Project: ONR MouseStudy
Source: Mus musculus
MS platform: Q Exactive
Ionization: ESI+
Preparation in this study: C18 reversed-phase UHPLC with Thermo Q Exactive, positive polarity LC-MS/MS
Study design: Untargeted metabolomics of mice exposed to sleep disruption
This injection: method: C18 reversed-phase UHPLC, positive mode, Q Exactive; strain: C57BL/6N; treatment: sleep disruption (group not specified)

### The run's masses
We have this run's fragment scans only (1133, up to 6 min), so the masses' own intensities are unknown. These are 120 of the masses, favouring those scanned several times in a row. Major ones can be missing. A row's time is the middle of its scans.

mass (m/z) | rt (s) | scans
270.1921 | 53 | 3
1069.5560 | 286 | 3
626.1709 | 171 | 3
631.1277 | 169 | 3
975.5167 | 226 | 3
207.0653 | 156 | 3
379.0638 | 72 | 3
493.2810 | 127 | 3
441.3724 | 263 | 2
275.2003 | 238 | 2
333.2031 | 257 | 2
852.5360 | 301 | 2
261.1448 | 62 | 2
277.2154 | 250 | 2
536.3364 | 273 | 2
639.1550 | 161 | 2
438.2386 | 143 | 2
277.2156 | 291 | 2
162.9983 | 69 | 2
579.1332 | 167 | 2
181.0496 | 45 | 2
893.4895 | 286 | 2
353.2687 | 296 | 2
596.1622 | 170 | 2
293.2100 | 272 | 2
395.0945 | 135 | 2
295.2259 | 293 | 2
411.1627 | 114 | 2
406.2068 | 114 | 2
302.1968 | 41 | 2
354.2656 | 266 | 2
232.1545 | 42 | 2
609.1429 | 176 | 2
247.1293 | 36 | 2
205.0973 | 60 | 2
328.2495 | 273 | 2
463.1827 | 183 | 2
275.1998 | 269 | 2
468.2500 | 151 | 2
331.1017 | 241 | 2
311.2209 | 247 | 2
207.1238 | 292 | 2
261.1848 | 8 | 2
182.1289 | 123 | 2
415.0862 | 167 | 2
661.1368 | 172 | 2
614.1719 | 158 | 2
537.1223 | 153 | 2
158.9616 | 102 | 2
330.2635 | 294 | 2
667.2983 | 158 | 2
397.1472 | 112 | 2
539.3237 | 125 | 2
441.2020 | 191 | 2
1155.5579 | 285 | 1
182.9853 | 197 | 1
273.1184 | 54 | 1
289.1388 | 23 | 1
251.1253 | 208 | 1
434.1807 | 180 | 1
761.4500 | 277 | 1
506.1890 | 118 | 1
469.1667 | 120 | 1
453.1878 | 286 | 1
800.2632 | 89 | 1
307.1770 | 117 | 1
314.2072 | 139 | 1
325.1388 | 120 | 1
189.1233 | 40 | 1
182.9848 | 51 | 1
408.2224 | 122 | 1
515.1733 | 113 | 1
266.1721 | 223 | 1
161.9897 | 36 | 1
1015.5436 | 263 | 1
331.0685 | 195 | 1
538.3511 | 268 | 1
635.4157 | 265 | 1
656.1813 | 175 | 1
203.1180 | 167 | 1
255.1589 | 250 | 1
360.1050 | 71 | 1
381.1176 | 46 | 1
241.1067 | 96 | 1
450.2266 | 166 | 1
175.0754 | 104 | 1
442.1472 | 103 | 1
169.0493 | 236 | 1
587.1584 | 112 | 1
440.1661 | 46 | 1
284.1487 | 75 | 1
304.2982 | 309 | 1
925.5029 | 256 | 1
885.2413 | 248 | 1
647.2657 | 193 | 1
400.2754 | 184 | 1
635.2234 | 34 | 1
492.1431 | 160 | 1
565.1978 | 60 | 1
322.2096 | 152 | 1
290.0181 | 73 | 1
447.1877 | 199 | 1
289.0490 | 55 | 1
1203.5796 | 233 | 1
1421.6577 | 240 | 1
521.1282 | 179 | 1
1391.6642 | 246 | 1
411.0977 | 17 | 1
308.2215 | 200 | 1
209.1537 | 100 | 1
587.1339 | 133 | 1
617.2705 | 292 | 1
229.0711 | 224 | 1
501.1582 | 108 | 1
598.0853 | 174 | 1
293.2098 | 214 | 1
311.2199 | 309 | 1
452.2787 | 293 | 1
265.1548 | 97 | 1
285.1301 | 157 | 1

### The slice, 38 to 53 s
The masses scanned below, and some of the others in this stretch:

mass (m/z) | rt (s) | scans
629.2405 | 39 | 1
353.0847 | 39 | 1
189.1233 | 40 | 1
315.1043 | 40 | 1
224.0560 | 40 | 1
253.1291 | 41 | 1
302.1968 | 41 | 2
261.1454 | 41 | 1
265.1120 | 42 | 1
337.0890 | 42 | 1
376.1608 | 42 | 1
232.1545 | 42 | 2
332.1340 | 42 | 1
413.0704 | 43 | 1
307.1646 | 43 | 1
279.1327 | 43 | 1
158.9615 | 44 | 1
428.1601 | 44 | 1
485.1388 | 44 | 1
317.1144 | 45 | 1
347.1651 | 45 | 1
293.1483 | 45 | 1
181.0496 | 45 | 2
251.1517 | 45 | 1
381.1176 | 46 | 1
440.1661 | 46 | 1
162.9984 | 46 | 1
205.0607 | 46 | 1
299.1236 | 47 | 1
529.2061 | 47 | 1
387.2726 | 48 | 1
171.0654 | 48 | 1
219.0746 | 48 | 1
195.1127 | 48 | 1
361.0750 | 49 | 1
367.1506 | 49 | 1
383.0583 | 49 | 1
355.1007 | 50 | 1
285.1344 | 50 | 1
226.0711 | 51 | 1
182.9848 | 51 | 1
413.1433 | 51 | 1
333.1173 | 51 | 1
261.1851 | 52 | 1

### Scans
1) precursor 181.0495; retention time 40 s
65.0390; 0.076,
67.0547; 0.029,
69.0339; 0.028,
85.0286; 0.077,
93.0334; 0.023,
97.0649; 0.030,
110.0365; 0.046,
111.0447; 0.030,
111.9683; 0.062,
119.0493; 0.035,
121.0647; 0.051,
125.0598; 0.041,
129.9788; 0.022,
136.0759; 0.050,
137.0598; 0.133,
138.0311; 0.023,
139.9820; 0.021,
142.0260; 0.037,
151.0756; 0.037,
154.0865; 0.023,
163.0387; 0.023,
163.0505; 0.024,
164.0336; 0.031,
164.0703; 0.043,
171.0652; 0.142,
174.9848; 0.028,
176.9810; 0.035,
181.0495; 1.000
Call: The ion is C9H9O4+.
Annotated peaks:
  m/z 181.0495 C9H9O4+ precursor
  m/z 163.0387 C9H7O3+ loss of H2O
  m/z 142.0260 C6H6O4+•
  m/z 138.0311 C7H6O3+•
  m/z 137.0598 C8H9O2+ loss of CO2
  m/z 125.0598 C7H9O2+ loss of C2O2
  m/z 119.0493 C8H7O+ loss of CH2O3
  m/z 111.0447 C6H7O2+ loss of C3H2O2
  m/z 110.0365 C6H6O2+•
  m/z 97.0649 C6H9O+ loss of C3O3
  m/z 93.0334 C6H5O+ loss of C3H4O3
  m/z 85.0286 C4H5O2+ loss of C5H4O2
  m/z 69.0339 C4H5O+
  m/z 67.0547 C5H7+
  m/z 65.0390 C5H5+

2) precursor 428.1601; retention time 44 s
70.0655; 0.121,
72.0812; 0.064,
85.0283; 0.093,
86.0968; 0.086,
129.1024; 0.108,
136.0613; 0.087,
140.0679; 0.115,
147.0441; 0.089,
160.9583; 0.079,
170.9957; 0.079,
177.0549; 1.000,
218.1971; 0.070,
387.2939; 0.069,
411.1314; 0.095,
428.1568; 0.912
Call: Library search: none. Formula candidates: C17H26N5O6S+ 0.27; C20H23ClN7O2+ 0.09. Fragments with one fitting formula: 129.1024 C6H13N2O+, 86.0968 C5H12N+, 85.0283 C4H5O2+, 72.0812 C4H10N+, 70.0655 C4H8N+.

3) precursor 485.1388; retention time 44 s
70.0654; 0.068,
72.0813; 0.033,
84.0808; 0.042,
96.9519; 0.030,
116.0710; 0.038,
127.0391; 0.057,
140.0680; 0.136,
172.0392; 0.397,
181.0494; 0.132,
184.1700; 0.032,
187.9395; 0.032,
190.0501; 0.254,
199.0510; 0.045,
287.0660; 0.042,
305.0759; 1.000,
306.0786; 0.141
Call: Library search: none. Formula candidates: C20H25N2O12+ 0.26; C18H26N2NaO12+ 0.08. Precursor loses C6H12O6 to 305.0759. Fragments with one fitting formula: 70.0654 C4H8N+.

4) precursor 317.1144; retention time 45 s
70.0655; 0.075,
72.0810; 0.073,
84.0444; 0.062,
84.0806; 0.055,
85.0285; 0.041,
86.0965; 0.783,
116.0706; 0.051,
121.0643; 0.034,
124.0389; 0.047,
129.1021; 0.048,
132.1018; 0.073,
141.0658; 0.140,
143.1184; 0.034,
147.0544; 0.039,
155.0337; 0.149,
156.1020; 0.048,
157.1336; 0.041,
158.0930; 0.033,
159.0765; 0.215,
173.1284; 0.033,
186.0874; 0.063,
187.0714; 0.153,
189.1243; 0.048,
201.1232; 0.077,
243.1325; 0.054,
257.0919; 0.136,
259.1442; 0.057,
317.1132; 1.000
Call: Ion formula probably C11H22N2NaO5S+. This ion alone may not settle the call.
Annotated peaks:
  m/z 317.1132 C11H22N2NaO5S+ precursor
  m/z 257.0919 C9H18N2NaO3S+ loss of C2H4O2
  m/z 201.1232 C9H17N2O3+
  m/z 189.1243 C8H17N2O3+
  m/z 187.0714 C7H11N2O4+
  m/z 173.1284 C8H17N2O2+
  m/z 159.0765 C6H11N2O3+
  m/z 157.1336 C8H17N2O+
  m/z 156.1020 C8H14NO2+
  m/z 155.0337 C7H7O4+
  m/z 147.0544 C8H7N2O+
  m/z 143.1184 C7H15N2O+
  m/z 141.0658 C6H9N2O2+
  m/z 132.1018 C6H14NO2+
  m/z 129.1021 C6H13N2O+
  m/z 124.0389 C6H6NO2+
  m/z 121.0643 C8H9O+
  m/z 116.0706 C5H10NO2+
  m/z 86.0965 C5H12N+
  m/z 85.0285 C4H5O2+
  m/z 84.0806 C5H10N+
  m/z 84.0444 C4H6NO+
  m/z 72.0810 C4H10N+
  m/z 70.0655 C4H8N+

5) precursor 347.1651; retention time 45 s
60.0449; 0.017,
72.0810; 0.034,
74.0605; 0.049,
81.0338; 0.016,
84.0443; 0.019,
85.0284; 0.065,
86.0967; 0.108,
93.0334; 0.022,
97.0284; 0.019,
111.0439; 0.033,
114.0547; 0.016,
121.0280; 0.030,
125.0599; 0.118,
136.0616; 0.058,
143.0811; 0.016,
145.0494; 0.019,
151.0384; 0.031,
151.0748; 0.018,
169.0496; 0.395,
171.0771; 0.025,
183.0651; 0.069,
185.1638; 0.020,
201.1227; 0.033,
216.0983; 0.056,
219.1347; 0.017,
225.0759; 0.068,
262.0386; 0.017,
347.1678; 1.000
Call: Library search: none. No confident formula. Fragments with one fitting formula: 125.0599 C7H9O2+, 86.0967 C5H12N+, 85.0284 C4H5O2+, 74.0605 C3H8NO+, 72.0810 C4H10N+.

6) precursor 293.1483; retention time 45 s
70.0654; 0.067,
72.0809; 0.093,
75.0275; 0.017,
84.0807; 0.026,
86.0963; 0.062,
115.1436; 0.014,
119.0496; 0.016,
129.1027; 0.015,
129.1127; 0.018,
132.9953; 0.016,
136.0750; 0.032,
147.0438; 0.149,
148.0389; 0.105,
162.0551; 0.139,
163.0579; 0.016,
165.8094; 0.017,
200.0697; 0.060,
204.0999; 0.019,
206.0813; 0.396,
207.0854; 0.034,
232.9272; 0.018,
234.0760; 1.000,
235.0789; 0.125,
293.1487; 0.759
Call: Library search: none. Formula candidates: C15H21N2O4+ 0.21. Precursor loses C3H9N to 234.0760. Fragments with one fitting formula: 86.0963 C5H12N+, 72.0809 C4H10N+, 70.0654 C4H8N+.

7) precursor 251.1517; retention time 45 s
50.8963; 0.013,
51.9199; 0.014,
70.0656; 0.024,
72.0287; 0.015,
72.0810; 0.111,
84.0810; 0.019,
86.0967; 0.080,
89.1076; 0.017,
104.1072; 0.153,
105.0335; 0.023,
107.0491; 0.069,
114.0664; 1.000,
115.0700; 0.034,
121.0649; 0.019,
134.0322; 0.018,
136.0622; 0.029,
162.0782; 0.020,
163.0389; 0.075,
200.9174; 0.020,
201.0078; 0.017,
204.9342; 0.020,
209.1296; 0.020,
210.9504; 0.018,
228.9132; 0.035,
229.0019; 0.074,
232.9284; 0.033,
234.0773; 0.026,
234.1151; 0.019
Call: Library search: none. No confident formula. Fragments with one fitting formula: 104.1072 C5H14NO+, 86.0967 C5H12N+, 72.0810 C4H10N+.

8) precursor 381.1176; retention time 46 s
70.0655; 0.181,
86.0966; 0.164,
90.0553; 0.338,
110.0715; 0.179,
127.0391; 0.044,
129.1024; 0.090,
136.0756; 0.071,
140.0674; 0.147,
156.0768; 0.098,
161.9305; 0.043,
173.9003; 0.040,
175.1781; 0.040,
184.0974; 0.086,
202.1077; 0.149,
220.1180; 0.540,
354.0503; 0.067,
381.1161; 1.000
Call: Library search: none. Formula candidates: C12H22N4O8P+ 0.10. Fragments with one fitting formula: 129.1024 C6H13N2O+, 127.0391 C6H7O3+, 90.0553 C3H8NO2+, 86.0966 C5H12N+, 70.0655 C4H8N+.

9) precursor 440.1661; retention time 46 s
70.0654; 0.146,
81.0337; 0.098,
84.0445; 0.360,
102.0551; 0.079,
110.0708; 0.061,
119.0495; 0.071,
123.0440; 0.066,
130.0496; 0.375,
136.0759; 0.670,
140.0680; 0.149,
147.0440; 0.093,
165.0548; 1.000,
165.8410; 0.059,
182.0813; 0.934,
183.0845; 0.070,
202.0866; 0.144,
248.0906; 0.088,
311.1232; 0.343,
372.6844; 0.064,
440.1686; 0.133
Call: Likely formula C19H25N3O9 ([M+H]+, ion C19H26N3O9+). Class: Carboxylic acids and derivatives.
Ranked candidates for C19H25N3O9 [M+H]+:
  15% NC(CCC(=O)NC(CCC(=O)NC(Cc1ccc(O)cc1)C(=O)O)C(=O)O)C(=O)O (in silico)
  3% NC(CCC(=O)NC(CCC(=O)O)C(=O)NC(Cc1ccc(O)cc1)C(=O)O)C(=O)O (in silico)
  82% not listed
Annotated peaks:
  m/z 440.1686 C19H26N3O9+ precursor
  m/z 311.1232 C14H19N2O6+
  m/z 248.0906 C13H14NO4+
  m/z 202.0866 C12H12NO2+
  m/z 182.0813 C9H12NO3+
  m/z 165.0548 C9H9O3+
  m/z 147.0440 C9H7O2+
  m/z 136.0759 C8H10NO+
  m/z 130.0496 C5H8NO3+
  m/z 123.0440 C7H7O2+
  m/z 119.0495 C8H7O+
  m/z 110.0708 C5H8N3+
  m/z 102.0551 C4H8NO2+
  m/z 84.0445 C4H6NO+
  m/z 81.0337 C5H5O+
  m/z 70.0654 C4H8N+

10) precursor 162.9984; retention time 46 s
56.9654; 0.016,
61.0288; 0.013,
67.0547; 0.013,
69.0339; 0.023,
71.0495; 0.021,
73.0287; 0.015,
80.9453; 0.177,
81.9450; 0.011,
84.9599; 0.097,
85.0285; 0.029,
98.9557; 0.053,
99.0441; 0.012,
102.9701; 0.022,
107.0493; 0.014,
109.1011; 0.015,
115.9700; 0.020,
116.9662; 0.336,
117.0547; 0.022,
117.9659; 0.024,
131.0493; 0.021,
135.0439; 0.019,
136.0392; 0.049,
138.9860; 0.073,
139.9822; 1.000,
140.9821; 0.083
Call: Likely inorganic or metal-containing ion.

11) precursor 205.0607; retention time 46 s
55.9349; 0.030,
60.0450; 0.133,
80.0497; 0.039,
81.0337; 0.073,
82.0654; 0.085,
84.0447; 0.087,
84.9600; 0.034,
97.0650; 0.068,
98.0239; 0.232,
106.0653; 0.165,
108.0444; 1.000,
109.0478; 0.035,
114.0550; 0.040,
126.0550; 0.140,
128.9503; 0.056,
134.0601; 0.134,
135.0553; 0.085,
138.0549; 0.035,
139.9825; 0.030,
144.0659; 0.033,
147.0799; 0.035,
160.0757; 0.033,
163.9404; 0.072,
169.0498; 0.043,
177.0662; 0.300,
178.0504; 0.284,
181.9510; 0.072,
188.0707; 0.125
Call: Ion formula probably C10H9N2O3+.
Annotated peaks:
  m/z 178.0504 C9H8NO3+ loss of HCN
  m/z 177.0662 C9H9N2O2+ loss of CO
  m/z 135.0553 C7H7N2O+ loss of C3H2O2
  m/z 134.0601 C8H8NO+ loss of C2HNO2
  m/z 108.0444 C6H6NO+ loss of C4H3NO2
  m/z 106.0653 C7H8N+ loss of C3HNO3
  m/z 98.0239 C4H4NO2+
  m/z 84.0447 C4H6NO+
  m/z 81.0337 C5H5O+

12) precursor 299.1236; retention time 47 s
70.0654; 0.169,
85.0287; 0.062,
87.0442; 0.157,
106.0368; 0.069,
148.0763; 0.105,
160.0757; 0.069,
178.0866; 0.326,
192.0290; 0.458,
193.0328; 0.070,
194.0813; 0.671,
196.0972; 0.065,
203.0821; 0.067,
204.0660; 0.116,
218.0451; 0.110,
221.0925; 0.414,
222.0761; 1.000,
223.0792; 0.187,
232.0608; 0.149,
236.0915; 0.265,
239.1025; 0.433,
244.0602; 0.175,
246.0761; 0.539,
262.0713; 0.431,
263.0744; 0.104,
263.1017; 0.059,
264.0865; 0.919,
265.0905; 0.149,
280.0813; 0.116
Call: Ion formula probably C13H19N2O6+. This scan alone may not settle the call.
Annotated peaks:
  m/z 264.0865 C13H14NO5+ loss of H2O + NH3
  m/z 263.1017 C13H15N2O4+ loss of 2 H2O
  m/z 246.0761 C13H12NO4+ loss of 2 H2O + NH3
  m/z 239.1025 C11H15N2O4+ loss of C2H4O2
  m/z 236.0915 C12H14NO4+ loss of CH5NO2
  m/z 232.0608 C12H10NO4+
  m/z 222.0761 C11H12NO4+ loss of C2H7NO2
  m/z 221.0925 C11H13N2O3+ loss of C2H6O3
  m/z 218.0451 C11H8NO4+
  m/z 204.0660 C11H10NO3+
  m/z 203.0821 C11H11N2O2+
  m/z 196.0972 C10H14NO3+
  m/z 194.0813 C10H12NO3+
  m/z 178.0866 C10H12NO2+
  m/z 160.0757 C10H10NO+
  m/z 148.0763 C9H10NO+
  m/z 87.0442 C4H7O2+
  m/z 85.0287 C4H5O2+
  m/z 70.0654 C4H8N+

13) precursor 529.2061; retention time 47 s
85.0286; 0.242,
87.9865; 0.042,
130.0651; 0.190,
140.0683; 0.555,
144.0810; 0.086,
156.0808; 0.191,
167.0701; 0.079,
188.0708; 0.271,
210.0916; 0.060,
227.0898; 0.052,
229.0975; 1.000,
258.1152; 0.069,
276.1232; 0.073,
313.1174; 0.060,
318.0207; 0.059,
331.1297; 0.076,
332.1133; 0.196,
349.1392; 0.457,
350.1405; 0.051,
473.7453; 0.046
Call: Likely formula C23H32N2O12 ([M+H]+, ion C23H33N2O12+).
Annotated peaks:
  m/z 349.1392 C17H21N2O6+
  m/z 332.1133 C17H18NO6+
  m/z 331.1297 C17H19N2O5+
  m/z 276.1232 C15H18NO4+
  m/z 229.0975 C13H13N2O2+
  m/z 210.0916 C14H12NO+
  m/z 188.0708 C11H10NO2+
  m/z 167.0701 C9H11O3+
  m/z 156.0808 C11H10N+
  m/z 144.0810 C10H10N+
  m/z 130.0651 C9H8N+
  m/z 85.0286 C4H5O2+

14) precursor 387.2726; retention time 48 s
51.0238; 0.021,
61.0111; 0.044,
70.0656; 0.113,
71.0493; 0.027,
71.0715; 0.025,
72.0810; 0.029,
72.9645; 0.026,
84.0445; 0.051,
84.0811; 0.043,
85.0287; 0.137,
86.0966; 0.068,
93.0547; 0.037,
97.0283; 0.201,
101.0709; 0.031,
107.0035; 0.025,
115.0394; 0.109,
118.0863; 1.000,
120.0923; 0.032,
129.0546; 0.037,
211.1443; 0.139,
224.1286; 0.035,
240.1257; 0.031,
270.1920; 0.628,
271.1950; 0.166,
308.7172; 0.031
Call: Likely formula C17H34N6O4 ([M+H]+, ion C17H35N6O4+).
Annotated peaks:
  m/z 270.1920 C12H24N5O2+
  m/z 211.1443 C11H19N2O2+
  m/z 118.0863 C5H12NO2+
  m/z 115.0394 C5H7O3+
  m/z 97.0283 C5H5O2+
  m/z 86.0966 C5H12N+
  m/z 85.0287 C4H5O2+
  m/z 84.0811 C5H10N+
  m/z 84.0445 C4H6NO+
  m/z 70.0656 C4H8N+

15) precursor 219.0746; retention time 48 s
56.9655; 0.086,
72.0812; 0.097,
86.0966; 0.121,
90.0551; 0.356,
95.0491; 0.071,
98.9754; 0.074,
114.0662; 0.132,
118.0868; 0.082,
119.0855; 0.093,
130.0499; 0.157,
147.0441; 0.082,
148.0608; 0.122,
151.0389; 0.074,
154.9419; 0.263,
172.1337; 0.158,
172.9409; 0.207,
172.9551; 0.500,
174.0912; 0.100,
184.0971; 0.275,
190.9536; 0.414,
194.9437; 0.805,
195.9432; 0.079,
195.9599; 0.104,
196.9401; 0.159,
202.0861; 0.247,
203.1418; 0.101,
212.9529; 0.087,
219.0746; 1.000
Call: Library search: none. No confident formula. Fragments with one fitting formula: 130.0499 C5H8NO3+, 119.0855 C9H11+, 90.0551 C3H8NO2+, 72.0812 C4H10N+.

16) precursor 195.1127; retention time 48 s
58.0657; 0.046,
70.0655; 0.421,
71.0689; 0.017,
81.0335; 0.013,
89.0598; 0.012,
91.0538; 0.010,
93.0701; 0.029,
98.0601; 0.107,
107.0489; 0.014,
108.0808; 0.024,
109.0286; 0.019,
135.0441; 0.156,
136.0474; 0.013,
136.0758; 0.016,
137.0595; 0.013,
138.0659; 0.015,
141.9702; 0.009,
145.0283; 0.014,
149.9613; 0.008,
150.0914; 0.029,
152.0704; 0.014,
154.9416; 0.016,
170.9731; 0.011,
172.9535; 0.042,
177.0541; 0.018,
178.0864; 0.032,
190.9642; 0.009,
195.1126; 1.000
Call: The ion is C10H15N2O2+. This scan alone may not settle the call.
Annotated peaks:
  m/z 195.1126 C10H15N2O2+ precursor
  m/z 178.0864 C10H12NO2+ loss of NH3
  m/z 150.0914 C9H12NO+ loss of CH3NO
  m/z 135.0441 C8H7O2+ loss of C2H8N2
  m/z 109.0286 C6H5O2+ loss of C4H10N2
  m/z 108.0808 C7H10N+ loss of C3H5NO2
  m/z 98.0601 C5H8NO+ loss of C5H7NO
  m/z 93.0701 C7H9+
  m/z 70.0655 C4H8N+
  m/z 58.0657 C3H8N+

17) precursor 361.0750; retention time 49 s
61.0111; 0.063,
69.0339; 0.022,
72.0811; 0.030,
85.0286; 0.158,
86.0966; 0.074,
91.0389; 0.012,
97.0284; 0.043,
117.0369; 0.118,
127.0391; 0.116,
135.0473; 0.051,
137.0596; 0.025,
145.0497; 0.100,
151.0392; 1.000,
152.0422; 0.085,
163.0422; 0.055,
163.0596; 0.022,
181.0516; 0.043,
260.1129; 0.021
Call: Ion formula probably C13H14N4NaO7+. This ion alone may not settle the call.
Annotated peaks:
  m/z 151.0392 C8H7O3+
  m/z 145.0497 C6H9O4+
  m/z 127.0391 C6H7O3+
  m/z 97.0284 C5H5O2+
  m/z 85.0286 C4H5O2+

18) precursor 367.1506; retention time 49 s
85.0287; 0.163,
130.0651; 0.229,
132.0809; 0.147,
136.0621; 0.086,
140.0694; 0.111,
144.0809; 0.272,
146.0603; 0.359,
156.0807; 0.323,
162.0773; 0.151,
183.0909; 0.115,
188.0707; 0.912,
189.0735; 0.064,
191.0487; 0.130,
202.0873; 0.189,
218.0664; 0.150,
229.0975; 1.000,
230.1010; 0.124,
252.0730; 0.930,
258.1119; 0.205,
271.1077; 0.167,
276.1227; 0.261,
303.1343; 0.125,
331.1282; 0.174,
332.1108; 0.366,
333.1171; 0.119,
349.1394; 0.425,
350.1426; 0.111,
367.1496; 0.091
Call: Tentatively 1-beta-D-Glucopyranosyl-L-tryptophan, NC(Cc1cn(C2OC(CO)C(O)C(O)C2O)c2ccccc12)C(=O)O or a related isomer (C17H22N2O7, [M+H]+).
Ranked candidates for C17H22N2O7 [M+H]+:
  16% 1-beta-D-Glucopyranosyl-L-tryptophan, NC(Cc1cn(C2OC(CO)C(O)C(O)C2O)c2ccccc12)C(=O)O
  11% Tryptophan 2-C-mannoside, NC(Cc1c(C2OC(CO)C(O)C(O)C2O)[nH]c2ccccc12)C(=O)O
  73% not listed
Annotated peaks:
  m/z 367.1496 C17H23N2O7+ precursor
  m/z 349.1394 C17H21N2O6+ loss of H2O
  m/z 331.1282 C17H19N2O5+ loss of 2 H2O
  m/z 303.1343 C16H19N2O4+ loss of CH2O2 + H2O
  m/z 276.1227 C15H18NO4+ loss of C2H5NO3
  m/z 271.1077 C15H15N2O3+
  m/z 258.1119 C15H16NO3+
  m/z 252.0730 C11H12N2O5+•
  m/z 229.0975 C13H13N2O2+
  m/z 218.0664 C8H12NO6+
  m/z 202.0873 C12H12NO2+
  m/z 188.0707 C11H10NO2+
  m/z 183.0909 C12H11N2+
  m/z 156.0807 C11H10N+
  m/z 146.0603 C9H8NO+
  m/z 144.0809 C10H10N+
  m/z 132.0809 C9H10N+
  m/z 130.0651 C9H8N+
  m/z 85.0287 C4H5O2+

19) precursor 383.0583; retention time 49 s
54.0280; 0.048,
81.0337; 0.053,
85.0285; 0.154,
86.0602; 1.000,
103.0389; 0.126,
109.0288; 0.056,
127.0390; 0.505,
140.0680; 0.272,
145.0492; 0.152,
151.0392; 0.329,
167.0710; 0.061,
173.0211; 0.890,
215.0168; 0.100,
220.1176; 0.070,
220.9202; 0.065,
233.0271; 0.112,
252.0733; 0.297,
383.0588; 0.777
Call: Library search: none. No confident formula. Fragments with one fitting formula: 167.0710 C9H11O3+, 109.0288 C6H5O2+, 103.0389 C4H7O3+, 86.0602 C4H8NO+, 85.0285 C4H5O2+, 81.0337 C5H5O+.

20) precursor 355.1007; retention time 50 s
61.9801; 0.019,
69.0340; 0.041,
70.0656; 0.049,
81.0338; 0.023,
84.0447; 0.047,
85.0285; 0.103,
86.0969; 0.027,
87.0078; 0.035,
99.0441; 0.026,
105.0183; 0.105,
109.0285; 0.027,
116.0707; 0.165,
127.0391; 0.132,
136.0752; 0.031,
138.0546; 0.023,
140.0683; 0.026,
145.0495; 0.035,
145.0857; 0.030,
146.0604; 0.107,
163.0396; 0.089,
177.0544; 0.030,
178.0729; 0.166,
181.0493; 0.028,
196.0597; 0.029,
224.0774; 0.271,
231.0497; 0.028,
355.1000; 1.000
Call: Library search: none. Formula candidates: C10H20N4O8P+ 0.14. Fragments with one fitting formula: 116.0707 C5H10NO2+, 105.0183 C3H5O4+, 87.0078 C3H3O3+, 86.0969 C5H12N+, 85.0285 C4H5O2+, 84.0447 C4H6NO+, 81.0338 C5H5O+, 70.0656 C4H8N+, 69.0340 C4H5O+.

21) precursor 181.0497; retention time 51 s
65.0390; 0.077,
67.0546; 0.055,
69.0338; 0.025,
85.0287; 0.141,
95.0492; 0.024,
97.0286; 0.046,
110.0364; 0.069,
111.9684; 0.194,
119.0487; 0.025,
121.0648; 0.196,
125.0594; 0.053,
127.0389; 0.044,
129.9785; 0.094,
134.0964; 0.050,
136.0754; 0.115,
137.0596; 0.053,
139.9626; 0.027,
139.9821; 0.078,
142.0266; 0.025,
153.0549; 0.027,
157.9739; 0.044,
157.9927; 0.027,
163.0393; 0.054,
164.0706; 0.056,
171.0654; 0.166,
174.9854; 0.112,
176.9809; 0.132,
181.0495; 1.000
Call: Tentatively Syringic acid, COc1cc(C(=O)O)cc(OC)c1O or a related isomer (C9H10O5, [M+H-H2O]+).

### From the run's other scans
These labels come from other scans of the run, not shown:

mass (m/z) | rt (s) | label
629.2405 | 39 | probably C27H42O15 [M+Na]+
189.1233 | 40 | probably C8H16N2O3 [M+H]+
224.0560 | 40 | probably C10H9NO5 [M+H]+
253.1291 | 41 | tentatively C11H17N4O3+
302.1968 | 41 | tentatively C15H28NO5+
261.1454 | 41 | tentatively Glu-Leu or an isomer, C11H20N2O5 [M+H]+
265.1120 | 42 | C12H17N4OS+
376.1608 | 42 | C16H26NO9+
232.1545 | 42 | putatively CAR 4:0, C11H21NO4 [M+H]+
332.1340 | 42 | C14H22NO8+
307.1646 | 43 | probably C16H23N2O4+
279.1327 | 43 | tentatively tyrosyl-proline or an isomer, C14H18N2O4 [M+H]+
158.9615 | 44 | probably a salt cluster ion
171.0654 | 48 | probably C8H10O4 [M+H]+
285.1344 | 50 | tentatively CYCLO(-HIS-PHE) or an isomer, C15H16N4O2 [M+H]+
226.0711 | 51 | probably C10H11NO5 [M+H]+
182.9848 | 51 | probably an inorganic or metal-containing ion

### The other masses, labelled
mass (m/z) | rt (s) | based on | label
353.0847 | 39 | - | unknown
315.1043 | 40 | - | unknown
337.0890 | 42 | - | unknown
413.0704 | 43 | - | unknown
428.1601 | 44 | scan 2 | unknown
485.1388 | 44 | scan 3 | unknown
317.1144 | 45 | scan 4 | tentatively C11H22N2NaO5S+
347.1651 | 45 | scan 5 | unknown
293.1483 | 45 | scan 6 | unknown
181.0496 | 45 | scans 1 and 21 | tentatively Syringic acid or an isomer, C9H10O5 [M+H-H2O]+
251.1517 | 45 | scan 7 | unknown
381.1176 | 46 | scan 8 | unknown
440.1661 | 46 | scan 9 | probably C19H25N3O9 [M+H]+
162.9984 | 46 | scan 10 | probably an inorganic or metal-containing ion
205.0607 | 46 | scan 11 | tentatively C10H9N2O3+
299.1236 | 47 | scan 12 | tentatively C13H19N2O6+
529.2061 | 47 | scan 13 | probably C23H32N2O12 [M+H]+
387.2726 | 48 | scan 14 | probably C17H34N6O4 [M+H]+
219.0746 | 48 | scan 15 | unknown
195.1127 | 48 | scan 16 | probably C10H15N2O2+
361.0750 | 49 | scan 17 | tentatively C13H14N4NaO7+
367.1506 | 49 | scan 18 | tentatively 1-beta-D-Glucopyranosyl-L-tryptophan or an isomer, C17H22N2O7 [M+H]+
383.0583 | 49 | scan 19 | unknown
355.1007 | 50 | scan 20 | unknown
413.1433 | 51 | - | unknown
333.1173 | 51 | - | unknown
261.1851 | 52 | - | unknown